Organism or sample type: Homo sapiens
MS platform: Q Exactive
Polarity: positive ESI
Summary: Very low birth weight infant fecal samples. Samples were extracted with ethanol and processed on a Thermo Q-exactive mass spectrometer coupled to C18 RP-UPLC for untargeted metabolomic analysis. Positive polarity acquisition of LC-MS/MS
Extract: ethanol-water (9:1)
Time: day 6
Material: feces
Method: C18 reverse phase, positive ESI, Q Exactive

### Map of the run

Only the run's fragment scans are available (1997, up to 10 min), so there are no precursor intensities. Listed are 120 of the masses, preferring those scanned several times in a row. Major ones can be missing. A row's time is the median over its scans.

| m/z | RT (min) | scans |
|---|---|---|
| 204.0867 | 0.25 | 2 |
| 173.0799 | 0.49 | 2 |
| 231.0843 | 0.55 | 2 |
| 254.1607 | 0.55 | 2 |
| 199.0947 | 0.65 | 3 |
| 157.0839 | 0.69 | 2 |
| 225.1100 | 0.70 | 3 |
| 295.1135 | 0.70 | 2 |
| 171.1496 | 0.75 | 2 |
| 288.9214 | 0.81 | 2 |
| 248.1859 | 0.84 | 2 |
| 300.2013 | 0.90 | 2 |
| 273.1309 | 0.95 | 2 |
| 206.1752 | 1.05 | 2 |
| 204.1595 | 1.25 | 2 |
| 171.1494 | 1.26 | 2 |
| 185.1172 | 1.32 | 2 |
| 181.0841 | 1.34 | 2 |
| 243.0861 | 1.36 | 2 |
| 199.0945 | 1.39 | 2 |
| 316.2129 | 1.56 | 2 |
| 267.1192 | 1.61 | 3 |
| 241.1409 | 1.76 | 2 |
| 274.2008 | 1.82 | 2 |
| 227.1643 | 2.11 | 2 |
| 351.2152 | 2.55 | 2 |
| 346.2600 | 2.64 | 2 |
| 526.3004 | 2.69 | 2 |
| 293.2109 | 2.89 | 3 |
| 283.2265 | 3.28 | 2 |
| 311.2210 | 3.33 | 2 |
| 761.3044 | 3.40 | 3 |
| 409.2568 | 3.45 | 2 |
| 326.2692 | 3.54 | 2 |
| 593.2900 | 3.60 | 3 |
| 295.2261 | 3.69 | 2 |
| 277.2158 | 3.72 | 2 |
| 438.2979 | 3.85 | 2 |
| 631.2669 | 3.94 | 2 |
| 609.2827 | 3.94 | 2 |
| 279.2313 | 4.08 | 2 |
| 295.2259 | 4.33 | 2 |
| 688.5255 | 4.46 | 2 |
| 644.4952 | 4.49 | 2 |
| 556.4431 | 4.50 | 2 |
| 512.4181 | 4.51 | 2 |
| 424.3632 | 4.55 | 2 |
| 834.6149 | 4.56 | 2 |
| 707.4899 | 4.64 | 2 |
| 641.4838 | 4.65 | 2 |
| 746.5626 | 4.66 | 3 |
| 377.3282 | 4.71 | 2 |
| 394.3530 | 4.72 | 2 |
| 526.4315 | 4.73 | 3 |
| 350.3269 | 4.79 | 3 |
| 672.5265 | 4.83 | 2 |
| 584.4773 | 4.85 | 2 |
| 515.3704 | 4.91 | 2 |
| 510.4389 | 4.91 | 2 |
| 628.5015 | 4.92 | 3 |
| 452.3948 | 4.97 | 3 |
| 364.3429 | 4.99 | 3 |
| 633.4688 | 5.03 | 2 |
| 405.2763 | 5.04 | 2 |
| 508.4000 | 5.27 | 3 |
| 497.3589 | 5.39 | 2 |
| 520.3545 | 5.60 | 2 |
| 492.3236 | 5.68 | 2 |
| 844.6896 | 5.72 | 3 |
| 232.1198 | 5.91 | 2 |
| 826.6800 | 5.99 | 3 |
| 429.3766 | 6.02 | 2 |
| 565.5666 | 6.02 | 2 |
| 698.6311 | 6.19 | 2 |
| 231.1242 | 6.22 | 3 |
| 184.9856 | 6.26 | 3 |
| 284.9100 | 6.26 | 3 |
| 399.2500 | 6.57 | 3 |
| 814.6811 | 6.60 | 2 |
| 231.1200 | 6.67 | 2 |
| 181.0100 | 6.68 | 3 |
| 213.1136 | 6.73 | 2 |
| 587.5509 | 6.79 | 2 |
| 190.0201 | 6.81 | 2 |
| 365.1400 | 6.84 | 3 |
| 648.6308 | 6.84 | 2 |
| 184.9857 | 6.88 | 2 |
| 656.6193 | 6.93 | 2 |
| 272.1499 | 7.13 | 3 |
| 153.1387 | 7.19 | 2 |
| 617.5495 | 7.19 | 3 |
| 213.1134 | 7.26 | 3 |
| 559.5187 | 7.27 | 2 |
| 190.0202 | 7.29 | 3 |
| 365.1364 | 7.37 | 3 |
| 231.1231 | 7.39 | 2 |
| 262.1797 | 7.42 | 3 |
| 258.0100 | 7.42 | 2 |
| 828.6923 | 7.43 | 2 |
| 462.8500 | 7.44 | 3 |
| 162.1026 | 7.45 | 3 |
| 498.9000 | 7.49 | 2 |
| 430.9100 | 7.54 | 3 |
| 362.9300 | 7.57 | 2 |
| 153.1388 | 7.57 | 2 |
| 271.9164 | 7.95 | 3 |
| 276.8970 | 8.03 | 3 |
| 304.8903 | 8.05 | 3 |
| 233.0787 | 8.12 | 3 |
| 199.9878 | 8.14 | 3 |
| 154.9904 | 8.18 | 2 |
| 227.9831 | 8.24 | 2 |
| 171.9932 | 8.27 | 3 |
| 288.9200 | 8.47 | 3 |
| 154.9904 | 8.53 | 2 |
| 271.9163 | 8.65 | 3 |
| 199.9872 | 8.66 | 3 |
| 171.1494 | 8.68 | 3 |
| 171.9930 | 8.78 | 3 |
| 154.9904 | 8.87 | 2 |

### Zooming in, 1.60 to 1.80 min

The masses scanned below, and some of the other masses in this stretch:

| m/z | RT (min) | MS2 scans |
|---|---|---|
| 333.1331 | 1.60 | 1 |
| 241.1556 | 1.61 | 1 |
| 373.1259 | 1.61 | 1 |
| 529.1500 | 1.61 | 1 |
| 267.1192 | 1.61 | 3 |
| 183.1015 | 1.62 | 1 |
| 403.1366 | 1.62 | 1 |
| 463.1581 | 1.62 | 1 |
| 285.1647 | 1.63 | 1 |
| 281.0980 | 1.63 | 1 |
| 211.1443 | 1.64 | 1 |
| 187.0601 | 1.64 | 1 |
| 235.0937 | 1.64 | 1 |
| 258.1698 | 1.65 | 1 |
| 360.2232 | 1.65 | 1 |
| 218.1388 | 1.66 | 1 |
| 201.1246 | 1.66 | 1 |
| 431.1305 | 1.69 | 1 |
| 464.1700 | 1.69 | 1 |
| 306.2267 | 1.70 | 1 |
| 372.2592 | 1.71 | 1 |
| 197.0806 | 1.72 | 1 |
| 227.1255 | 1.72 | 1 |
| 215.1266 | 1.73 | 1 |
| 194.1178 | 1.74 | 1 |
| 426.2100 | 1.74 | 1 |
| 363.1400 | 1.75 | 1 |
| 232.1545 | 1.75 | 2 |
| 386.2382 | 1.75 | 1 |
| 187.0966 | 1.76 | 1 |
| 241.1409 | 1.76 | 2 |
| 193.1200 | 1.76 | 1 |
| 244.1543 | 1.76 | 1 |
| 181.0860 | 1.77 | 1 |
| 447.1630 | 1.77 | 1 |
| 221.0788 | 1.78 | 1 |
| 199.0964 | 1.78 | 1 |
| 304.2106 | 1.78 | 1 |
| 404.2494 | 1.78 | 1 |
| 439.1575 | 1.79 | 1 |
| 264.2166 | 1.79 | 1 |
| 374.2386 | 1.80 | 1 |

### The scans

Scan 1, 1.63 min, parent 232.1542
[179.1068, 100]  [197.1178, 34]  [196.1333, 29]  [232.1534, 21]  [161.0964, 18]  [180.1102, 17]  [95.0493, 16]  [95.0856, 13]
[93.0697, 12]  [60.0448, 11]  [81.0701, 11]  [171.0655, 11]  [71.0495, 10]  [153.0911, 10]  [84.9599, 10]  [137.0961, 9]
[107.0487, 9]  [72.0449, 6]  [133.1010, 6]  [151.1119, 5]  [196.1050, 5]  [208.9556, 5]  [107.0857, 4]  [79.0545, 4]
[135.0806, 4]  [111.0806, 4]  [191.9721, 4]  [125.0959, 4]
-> The ion is C11H22NO4+. Estimated probability 1.00.
Peak assignments:
  m/z 71.0495 C4H7O+
  m/z 79.0545 C6H7+
  m/z 81.0701 C6H9+
  m/z 93.0697 C7H9+
  m/z 95.0493 C6H7O+
  m/z 95.0856 C7H11+
  m/z 107.0487 C7H7O+
  m/z 107.0857 C8H11+
  m/z 111.0806 C7H11O+
  m/z 125.0959 C8H13O+
  m/z 133.1010 C10H13+
  m/z 135.0806 C9H11O+
  m/z 137.0961 C9H13O+
  m/z 151.1119 C10H15O+
  m/z 153.0911 C9H13O2+
  m/z 161.0964 C11H13O+
  m/z 179.1068 C11H15O2+ loss of 2 H2O + NH3
  m/z 196.1333 C11H18NO2+ loss of 2 H2O
  m/z 197.1178 C11H17O3+ loss of H2O + NH3
  m/z 232.1534 C11H22NO4+ (precursor)

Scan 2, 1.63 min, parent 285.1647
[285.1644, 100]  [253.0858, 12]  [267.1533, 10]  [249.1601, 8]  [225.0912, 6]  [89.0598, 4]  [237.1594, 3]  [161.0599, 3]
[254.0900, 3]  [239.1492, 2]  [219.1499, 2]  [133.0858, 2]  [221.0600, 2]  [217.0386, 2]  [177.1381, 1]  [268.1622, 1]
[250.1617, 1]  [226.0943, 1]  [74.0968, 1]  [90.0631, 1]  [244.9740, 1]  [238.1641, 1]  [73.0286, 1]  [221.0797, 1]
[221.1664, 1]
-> Precursor loses H2O to 267.1533. Small ions: 89.0598 C4H9O2+, 74.0968 C4H12N+, 73.0286 C3H5O2+. Often a marker: 89.0598 (polyethylene glycol unit); isomers are possible.

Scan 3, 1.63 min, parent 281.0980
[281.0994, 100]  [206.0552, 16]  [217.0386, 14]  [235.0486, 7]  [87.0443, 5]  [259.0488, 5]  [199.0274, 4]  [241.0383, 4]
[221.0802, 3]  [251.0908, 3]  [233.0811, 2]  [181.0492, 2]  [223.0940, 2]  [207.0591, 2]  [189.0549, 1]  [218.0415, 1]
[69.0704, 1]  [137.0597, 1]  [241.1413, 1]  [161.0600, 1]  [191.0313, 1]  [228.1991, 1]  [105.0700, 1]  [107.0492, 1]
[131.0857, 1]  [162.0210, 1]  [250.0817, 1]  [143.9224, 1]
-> Small ions: 87.0443 C4H7O2+, 69.0704 C5H9+.

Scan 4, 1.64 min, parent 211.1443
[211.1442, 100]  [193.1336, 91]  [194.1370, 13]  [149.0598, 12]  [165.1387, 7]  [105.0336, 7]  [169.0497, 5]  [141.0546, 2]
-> Ion C11H19N2O2+, likely [M+H]+ of C11H18N2O2; structure open. Estimated probability 0.95.
Peak assignments:
  m/z 105.0336 C7H5O+
  m/z 165.1387 C10H17N2+ loss of CH2O2
  m/z 193.1336 C11H17N2O+ loss of H2O
  m/z 211.1442 C11H19N2O2+ (precursor)
Structure candidates for C11H18N2O2 [M+H]+, most likely first:
  0.38 8-(1H-imidazol-5-yl)octanoic acid, O=C(O)CCCCCCCc1cnc[nH]1
  0.62 none of these

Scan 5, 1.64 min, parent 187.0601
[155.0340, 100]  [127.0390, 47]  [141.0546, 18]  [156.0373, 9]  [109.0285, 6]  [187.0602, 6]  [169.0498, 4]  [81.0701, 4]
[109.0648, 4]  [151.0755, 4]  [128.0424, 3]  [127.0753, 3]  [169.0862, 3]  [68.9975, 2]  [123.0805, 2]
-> Ion C8H11O5+, likely [M+H]+ of C8H10O5; structure open. Estimated probability 0.97.
Peak assignments:
  m/z 109.0285 C6H5O2+ loss of C2H6O3
  m/z 127.0390 C6H7O3+ loss of C2H4O2
  m/z 141.0546 C7H9O3+ loss of CH2O2
  m/z 155.0340 C7H7O4+ loss of CH4O
  m/z 187.0602 C8H11O5+ (precursor)
Structure candidates for C8H10O5 [M+H]+, most likely first:
  0.08 5,6-dimethoxybenzene-1,2,4-triol, COc1c(O)cc(O)c(O)c1OC
  0.07 3,6-dimethoxybenzene-1,2,4-triol, COc1cc(O)c(OC)c(O)c1O (in silico)
  0.04 2,4-dimethoxybenzene-1,3,5-triol, COc1c(O)cc(O)c(OC)c1O
  0.04 4R-Talactone B, COC(=O)CC1=C(O)C(=O)OC1C
  0.77 none of these

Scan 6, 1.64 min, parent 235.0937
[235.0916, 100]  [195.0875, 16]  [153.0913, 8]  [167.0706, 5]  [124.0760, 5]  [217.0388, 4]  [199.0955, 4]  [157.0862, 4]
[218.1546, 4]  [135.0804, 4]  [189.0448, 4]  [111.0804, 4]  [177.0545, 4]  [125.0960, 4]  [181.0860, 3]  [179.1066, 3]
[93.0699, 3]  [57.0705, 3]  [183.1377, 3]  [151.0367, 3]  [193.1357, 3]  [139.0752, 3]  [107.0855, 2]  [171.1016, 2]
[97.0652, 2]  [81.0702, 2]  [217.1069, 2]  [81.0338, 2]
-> Small ions: 107.0855 C8H11+, 93.0699 C7H9+, 81.0702 C6H9+, 57.0705 C4H9+.

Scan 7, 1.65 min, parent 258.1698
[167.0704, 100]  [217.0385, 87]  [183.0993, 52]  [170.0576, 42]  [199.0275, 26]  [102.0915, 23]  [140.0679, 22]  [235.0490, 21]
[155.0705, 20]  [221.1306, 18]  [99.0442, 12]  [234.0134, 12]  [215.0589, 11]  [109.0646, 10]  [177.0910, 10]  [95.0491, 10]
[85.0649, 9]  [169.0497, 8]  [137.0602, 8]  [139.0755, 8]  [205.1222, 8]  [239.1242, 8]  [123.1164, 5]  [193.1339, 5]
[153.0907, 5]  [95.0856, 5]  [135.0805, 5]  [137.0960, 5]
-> Best ion formula, uncertain: C13H24NO4+. A better scan would help confirm this. Much of the strong signal is not assigned to this ion.

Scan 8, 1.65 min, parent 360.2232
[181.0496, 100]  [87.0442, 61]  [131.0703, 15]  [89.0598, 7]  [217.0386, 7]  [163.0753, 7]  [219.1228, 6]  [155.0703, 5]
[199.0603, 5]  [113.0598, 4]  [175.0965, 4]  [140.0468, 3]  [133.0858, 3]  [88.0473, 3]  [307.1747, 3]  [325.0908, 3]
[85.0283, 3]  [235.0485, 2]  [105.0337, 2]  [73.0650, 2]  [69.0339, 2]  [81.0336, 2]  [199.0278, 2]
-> Best ion formula, uncertain: C14H34NO9+. Estimated probability 0.58.
Peak assignments:
  m/z 87.0442 C4H7O2+
  m/z 89.0598 C4H9O2+
  m/z 113.0598 C6H9O2+
  m/z 131.0703 C6H11O3+
  m/z 155.0703 C8H11O3+
  m/z 163.0753 C10H11O2+
  m/z 175.0965 C8H15O4+
  m/z 181.0496 C9H9O4+

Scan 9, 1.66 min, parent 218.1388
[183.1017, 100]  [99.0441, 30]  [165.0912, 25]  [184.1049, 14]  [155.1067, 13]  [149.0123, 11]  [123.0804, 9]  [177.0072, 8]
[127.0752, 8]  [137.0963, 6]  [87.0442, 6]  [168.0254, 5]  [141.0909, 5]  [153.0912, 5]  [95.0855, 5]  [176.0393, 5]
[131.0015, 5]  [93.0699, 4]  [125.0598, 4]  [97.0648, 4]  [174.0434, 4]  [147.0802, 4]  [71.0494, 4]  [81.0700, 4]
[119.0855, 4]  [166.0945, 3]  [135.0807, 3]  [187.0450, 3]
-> Ion C10H20NO4+, likely [M+NH4]+ of C10H16O4; structure open. Estimated probability 0.96.
Peak assignments:
  m/z 87.0442 C4H7O2+
  m/z 93.0699 C7H9+
  m/z 95.0855 C7H11+
  m/z 99.0441 C5H7O2+
  m/z 123.0804 C8H11O+
  m/z 127.0752 C7H11O2+ loss of C3H9NO2
  m/z 137.0963 C9H13O+
  m/z 141.0909 C8H13O2+ loss of C2H7NO2
  m/z 153.0912 C9H13O2+
  m/z 155.1067 C9H15O2+ loss of CH5NO2
  m/z 165.0912 C10H13O2+ loss of 2 H2O + NH3
  m/z 183.1017 C10H15O3+ loss of H2O + NH3
Structure candidates for C10H16O4 [M+NH4]+, most likely first:
  0.17 6,9-dioxo-decanoic acid, CC(=O)CCC(=O)CCCCC(=O)O
  0.83 none of these

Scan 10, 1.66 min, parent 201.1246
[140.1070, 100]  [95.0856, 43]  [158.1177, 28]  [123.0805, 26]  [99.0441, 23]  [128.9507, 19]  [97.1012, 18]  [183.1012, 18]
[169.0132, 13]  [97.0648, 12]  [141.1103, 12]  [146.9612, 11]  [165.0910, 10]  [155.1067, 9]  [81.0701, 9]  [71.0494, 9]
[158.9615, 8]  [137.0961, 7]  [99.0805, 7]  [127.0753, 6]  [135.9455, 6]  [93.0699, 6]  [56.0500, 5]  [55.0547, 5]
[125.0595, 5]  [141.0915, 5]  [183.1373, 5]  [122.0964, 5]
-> The ion is C9H17N2O3+. Estimated probability 1.00.
Peak assignments:
  m/z 55.0547 C4H7+
  m/z 56.0500 C3H6N+
  m/z 71.0494 C4H7O+
  m/z 81.0701 C6H9+
  m/z 93.0699 C7H9+
  m/z 95.0856 C7H11+
  m/z 97.0648 C6H9O+
  m/z 97.1012 C7H13+
  m/z 99.0441 C5H7O2+
  m/z 99.0805 C6H11O+
  m/z 122.0964 C8H12N+ loss of CH5NO3
  m/z 123.0805 C8H11O+ loss of CH6N2O2
  m/z 125.0595 C7H9O2+ loss of C2H8N2O
  m/z 127.0753 C7H11O2+ loss of C2H6N2O
  m/z 140.1070 C8H14NO+ loss of CH3NO2
  m/z 141.0915 C8H13O2+ loss of CH4N2O
  m/z 158.1177 C8H16NO2+ loss of HNCO

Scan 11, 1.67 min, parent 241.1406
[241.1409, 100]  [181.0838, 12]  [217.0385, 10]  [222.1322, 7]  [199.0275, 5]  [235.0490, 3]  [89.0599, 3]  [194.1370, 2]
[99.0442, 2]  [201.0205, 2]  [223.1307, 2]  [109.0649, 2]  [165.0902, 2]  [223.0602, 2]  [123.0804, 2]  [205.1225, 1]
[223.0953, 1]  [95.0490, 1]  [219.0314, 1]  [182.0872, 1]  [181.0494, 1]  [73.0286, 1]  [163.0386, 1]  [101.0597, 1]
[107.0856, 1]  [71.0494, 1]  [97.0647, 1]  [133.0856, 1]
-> Best ion formula, uncertain: C11H22NaO4+. This ion alone may not settle the call.

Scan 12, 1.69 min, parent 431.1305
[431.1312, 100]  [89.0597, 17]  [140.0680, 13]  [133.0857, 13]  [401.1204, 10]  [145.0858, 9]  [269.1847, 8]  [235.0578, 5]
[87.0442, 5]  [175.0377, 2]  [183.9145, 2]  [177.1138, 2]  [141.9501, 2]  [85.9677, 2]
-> Best ion formula, uncertain: C20H24NaO9+. This ion alone may not settle the call. Estimated probability 0.51.
Peak assignments:
  m/z 87.0442 C4H7O2+
  m/z 89.0597 C4H9O2+
  m/z 133.0857 C6H13O3+
  m/z 145.0858 C7H13O3+
  m/z 175.0377 C8H8NaO3+
  m/z 235.0578 C10H12NaO5+
  m/z 401.1204 C19H22NaO8+ loss of CH2O
  m/z 431.1312 C20H24NaO9+ (precursor)

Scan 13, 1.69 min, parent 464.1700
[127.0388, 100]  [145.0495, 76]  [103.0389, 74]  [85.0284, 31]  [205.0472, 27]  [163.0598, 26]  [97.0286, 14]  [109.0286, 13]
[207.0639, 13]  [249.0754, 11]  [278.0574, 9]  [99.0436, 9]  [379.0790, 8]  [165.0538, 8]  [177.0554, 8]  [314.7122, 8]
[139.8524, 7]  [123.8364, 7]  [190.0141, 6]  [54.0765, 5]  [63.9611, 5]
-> Tentative formulas, best first: C26H26NO7+, score 0.58; C19H31NO10P+, score 0.28. Top candidate: [M+H]+ of C26H25NO7. If C26H26NO7+: assigned product ions: 379.0790 C21H15O7+, 249.0754 C13H13O5+, 207.0639 C11H11O4+, 177.0554 C10H9O3+, 165.0538 C9H9O3+, 163.0598 C6H11O5+, 145.0495 C6H9O4+, 127.0388 C6H7O3+, 109.0286 C6H5O2+, 103.0389 C4H7O3+, 99.0436 C5H7O2+, 97.0286 C5H5O2+, 85.0284 C4H5O2+.

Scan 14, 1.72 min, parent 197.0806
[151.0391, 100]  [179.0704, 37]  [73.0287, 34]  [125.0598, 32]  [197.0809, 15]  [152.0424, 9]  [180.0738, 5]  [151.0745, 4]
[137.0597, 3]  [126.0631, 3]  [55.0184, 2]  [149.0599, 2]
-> Tentatively beta-Hydroxypropiovanillone, COc1cc(C(=O)CCO)ccc1O (C10H12O4, [M+H]+). Estimated probability 0.57. Likely class: Organooxygen compounds.
Peak assignments:
  m/z 73.0287 C3H5O2+
  m/z 125.0598 C7H9O2+ loss of C3H4O2
  m/z 151.0391 C8H7O3+ loss of C2H6O
  m/z 179.0704 C10H11O3+ loss of H2O
  m/z 197.0809 C10H13O4+ (precursor)
Structure candidates for C10H12O4 [M+H]+, most likely first:
  0.57 beta-Hydroxypropiovanillone, COc1cc(C(=O)CCO)ccc1O
  0.03 3-hydroxy-1-(3-hydroxy-4-methoxyphenyl)propan-1-one, COc1ccc(C(=O)CCO)cc1O
  0.40 none of these

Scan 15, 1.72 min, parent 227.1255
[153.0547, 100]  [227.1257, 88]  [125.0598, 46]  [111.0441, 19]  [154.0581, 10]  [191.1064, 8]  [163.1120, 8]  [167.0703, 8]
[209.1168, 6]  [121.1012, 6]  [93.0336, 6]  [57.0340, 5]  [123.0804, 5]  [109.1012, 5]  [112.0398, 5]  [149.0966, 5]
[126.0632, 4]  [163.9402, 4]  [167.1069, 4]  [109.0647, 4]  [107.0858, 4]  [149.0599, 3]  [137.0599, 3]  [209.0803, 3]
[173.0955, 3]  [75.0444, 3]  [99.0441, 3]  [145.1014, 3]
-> Best ion formula, uncertain: C10H20NaO4+. The call may need more than this one scan.

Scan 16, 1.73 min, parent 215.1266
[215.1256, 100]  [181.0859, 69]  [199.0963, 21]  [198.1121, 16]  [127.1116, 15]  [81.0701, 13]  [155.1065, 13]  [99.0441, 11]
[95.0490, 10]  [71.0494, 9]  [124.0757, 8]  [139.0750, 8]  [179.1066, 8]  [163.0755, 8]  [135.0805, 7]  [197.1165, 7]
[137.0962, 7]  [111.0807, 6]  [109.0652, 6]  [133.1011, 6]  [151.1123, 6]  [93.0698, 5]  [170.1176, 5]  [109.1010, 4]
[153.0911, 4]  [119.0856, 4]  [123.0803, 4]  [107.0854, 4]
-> Tentative formulas, best first: C11H19O4+, score 0.76. If C11H19O4+: fragment formulas: 199.0963 C10H15O4+, 197.1165 C11H17O3+, 181.0859 C10H13O3+, 179.1066 C11H15O2+, 163.0755 C10H11O2+, 155.1065 C9H15O2+, 153.0911 C9H13O2+, 151.1123 C10H15O+, 139.0750 C8H11O2+, 137.0962 C9H13O+, 135.0805 C9H11O+, 133.1011 C10H13+, 127.1116 C8H15O+, 123.0803 C8H11O+, 119.0856 C9H11+, 111.0807 C7H11O+, 109.1010 C8H13+, 109.0652 C7H9O+, 107.0854 C8H11+, 99.0441 C5H7O2+, 95.0490 C6H7O+, 93.0698 C7H9+, 81.0701 C6H9+, 71.0494 C4H7O+. Precursor loses H2O to 197.1165, 2 H2O to 179.1066, C2H4O2 to 155.1065.

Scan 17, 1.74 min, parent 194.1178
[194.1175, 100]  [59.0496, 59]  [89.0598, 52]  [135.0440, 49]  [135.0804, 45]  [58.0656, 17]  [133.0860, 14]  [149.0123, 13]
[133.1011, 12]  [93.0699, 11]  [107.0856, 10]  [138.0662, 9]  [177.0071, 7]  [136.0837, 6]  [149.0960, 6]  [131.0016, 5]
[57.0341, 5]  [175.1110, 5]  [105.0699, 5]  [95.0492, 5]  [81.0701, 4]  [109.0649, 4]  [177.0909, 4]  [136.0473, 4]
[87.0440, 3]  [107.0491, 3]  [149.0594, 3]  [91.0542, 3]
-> Ion C11H16NO2+, likely [M+H]+ of C11H15NO2; structure open. Estimated probability 0.82.
Peak assignments:
  m/z 57.0341 C3H5O+
  m/z 58.0656 C3H8N+
  m/z 59.0496 C3H7O+
  m/z 81.0701 C6H9+
  m/z 87.0440 C4H7O2+
  m/z 91.0542 C7H7+
  m/z 93.0699 C7H9+
  m/z 95.0492 C6H7O+ loss of C5H9NO
  m/z 105.0699 C8H9+ loss of C3H7NO2
  m/z 107.0491 C7H7O+ loss of C4H9NO
  m/z 107.0856 C8H11+ loss of C3H5NO2
  m/z 109.0649 C7H9O+ loss of C4H7NO
  m/z 133.1011 C10H13+ loss of CH3NO2
  m/z 135.0440 C8H7O2+ loss of C3H9N
  m/z 135.0804 C9H11O+ loss of C2H5NO
  m/z 149.0594 C9H9O2+ loss of C2H7N
  m/z 149.0960 C10H13O+ loss of CH3NO
  m/z 177.0909 C11H13O2+ loss of NH3
  m/z 194.1175 C11H16NO2+ (precursor)

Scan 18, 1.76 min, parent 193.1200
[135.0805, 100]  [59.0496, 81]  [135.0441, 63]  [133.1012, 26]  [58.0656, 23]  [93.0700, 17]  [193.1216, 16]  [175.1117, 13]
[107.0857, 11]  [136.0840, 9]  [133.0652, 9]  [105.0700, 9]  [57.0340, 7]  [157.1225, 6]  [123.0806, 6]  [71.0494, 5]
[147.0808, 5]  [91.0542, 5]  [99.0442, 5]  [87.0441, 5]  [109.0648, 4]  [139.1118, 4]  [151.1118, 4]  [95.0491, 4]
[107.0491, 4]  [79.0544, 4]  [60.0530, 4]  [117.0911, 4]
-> Ion C12H17O2+, likely [M+H]+ of C12H16O2; structure open. Estimated probability 0.72.
Peak assignments:
  m/z 57.0340 C3H5O+
  m/z 59.0496 C3H7O+
  m/z 71.0494 C4H7O+
  m/z 87.0441 C4H7O2+
  m/z 91.0542 C7H7+
  m/z 93.0700 C7H9+
  m/z 95.0491 C6H7O+ loss of C6H10O
  m/z 99.0442 C5H7O2+ loss of C7H10
  m/z 105.0700 C8H9+ loss of C4H8O2
  m/z 107.0857 C8H11+ loss of C4H6O2
  m/z 109.0648 C7H9O+ loss of C5H8O
  m/z 123.0806 C8H11O+ loss of C4H6O
  m/z 133.0652 C9H9O+ loss of C3H8O
  m/z 133.1012 C10H13+ loss of C2H4O2
  m/z 135.0441 C8H7O2+ loss of C4H10
  m/z 135.0805 C9H11O+ loss of C3H6O
  m/z 139.1118 C9H15O+ loss of C3H2O
  m/z 147.0808 C10H11O+ loss of C2H6O
  m/z 151.1118 C10H15O+ loss of C2H2O
  m/z 175.1117 C12H15O+ loss of H2O
  m/z 193.1216 C12H17O2+ (precursor)

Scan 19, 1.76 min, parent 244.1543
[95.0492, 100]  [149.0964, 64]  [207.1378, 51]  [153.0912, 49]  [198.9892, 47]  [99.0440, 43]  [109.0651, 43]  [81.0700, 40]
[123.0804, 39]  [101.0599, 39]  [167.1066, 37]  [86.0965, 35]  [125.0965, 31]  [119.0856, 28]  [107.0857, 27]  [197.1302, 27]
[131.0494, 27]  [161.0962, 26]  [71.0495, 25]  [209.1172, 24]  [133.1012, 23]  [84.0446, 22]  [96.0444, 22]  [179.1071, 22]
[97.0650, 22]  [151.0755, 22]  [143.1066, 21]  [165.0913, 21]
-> The ion is C12H22NO4+. A better scan would help confirm this. Estimated probability 0.97.
Peak assignments:
  m/z 71.0495 C4H7O+
  m/z 81.0700 C6H9+
  m/z 95.0492 C6H7O+
  m/z 97.0650 C6H9O+
  m/z 99.0440 C5H7O2+
  m/z 101.0599 C5H9O2+
  m/z 107.0857 C8H11+
  m/z 109.0651 C7H9O+
  m/z 119.0856 C9H11+
  m/z 123.0804 C8H11O+
  m/z 125.0965 C8H13O+
  m/z 131.0494 C9H7O+
  m/z 133.1012 C10H13+
  m/z 143.1066 C8H15O2+
  m/z 149.0964 C10H13O+
  m/z 151.0755 C9H11O2+
  m/z 153.0912 C9H13O2+ loss of C3H9NO2
  m/z 161.0962 C11H13O+
  m/z 165.0913 C10H13O2+
  m/z 167.1066 C10H15O2+ loss of C2H7NO2
  m/z 179.1071 C11H15O2+
  m/z 209.1172 C12H17O3+ loss of H2O + NH3

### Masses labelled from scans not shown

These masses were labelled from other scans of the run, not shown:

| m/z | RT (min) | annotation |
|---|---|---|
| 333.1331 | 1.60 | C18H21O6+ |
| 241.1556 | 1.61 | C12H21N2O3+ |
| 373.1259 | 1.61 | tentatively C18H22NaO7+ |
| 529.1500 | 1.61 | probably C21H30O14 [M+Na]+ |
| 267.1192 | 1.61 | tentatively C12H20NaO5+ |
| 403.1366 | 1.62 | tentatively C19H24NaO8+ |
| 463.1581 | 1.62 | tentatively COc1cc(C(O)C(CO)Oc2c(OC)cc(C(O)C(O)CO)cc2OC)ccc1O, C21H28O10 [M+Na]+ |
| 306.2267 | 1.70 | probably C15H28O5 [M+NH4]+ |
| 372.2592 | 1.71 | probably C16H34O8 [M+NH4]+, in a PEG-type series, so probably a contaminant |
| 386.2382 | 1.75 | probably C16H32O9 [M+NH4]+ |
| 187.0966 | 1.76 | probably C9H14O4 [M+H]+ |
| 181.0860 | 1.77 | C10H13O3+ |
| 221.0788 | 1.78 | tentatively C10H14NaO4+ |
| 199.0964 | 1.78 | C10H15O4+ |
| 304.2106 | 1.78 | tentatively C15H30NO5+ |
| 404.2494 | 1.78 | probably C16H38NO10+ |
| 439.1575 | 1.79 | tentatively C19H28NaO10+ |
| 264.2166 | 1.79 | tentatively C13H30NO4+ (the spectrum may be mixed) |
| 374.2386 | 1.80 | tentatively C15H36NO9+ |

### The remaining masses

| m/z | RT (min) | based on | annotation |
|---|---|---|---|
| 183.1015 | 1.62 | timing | probably [M+H-H2O]+ of the molecule that gives 218.1388 (C10H16O4) |
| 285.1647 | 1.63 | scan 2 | unknown |
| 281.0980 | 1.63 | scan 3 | unknown |
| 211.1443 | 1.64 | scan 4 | probably C11H18N2O2 [M+H]+ |
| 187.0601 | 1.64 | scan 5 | probably C8H10O5 [M+H]+ |
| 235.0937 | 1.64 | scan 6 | unknown |
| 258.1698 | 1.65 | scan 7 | tentatively C13H24NO4+ (the spectrum may be mixed) |
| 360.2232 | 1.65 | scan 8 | tentatively C14H34NO9+ |
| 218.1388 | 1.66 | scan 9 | probably C10H16O4 [M+NH4]+ |
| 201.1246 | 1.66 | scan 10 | C9H17N2O3+ |
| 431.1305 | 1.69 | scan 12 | tentatively C20H24NaO9+ |
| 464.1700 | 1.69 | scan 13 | unknown |
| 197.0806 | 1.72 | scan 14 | tentatively beta-Hydroxypropiovanillone, C10H12O4 [M+H]+ |
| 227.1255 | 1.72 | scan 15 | tentatively C10H20NaO4+ |
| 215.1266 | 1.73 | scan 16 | unknown |
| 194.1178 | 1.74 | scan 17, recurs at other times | probably C11H15NO2 [M+H]+ (perhaps background, or a peak's tail) |
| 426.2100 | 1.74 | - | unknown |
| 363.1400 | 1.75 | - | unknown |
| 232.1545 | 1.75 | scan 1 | C11H22NO4+ |
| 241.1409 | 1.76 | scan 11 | tentatively C11H22NaO4+ |
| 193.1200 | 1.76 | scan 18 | probably C12H16O2 [M+H]+ |
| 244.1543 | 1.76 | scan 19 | probably C12H22NO4+ |
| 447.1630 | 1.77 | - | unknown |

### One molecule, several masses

- At 1.66 min, 2 masses probably come from one molecule, C10H16O4: 218.1388 [M+NH4]+ and 183.1015 [M+H-H2O]+.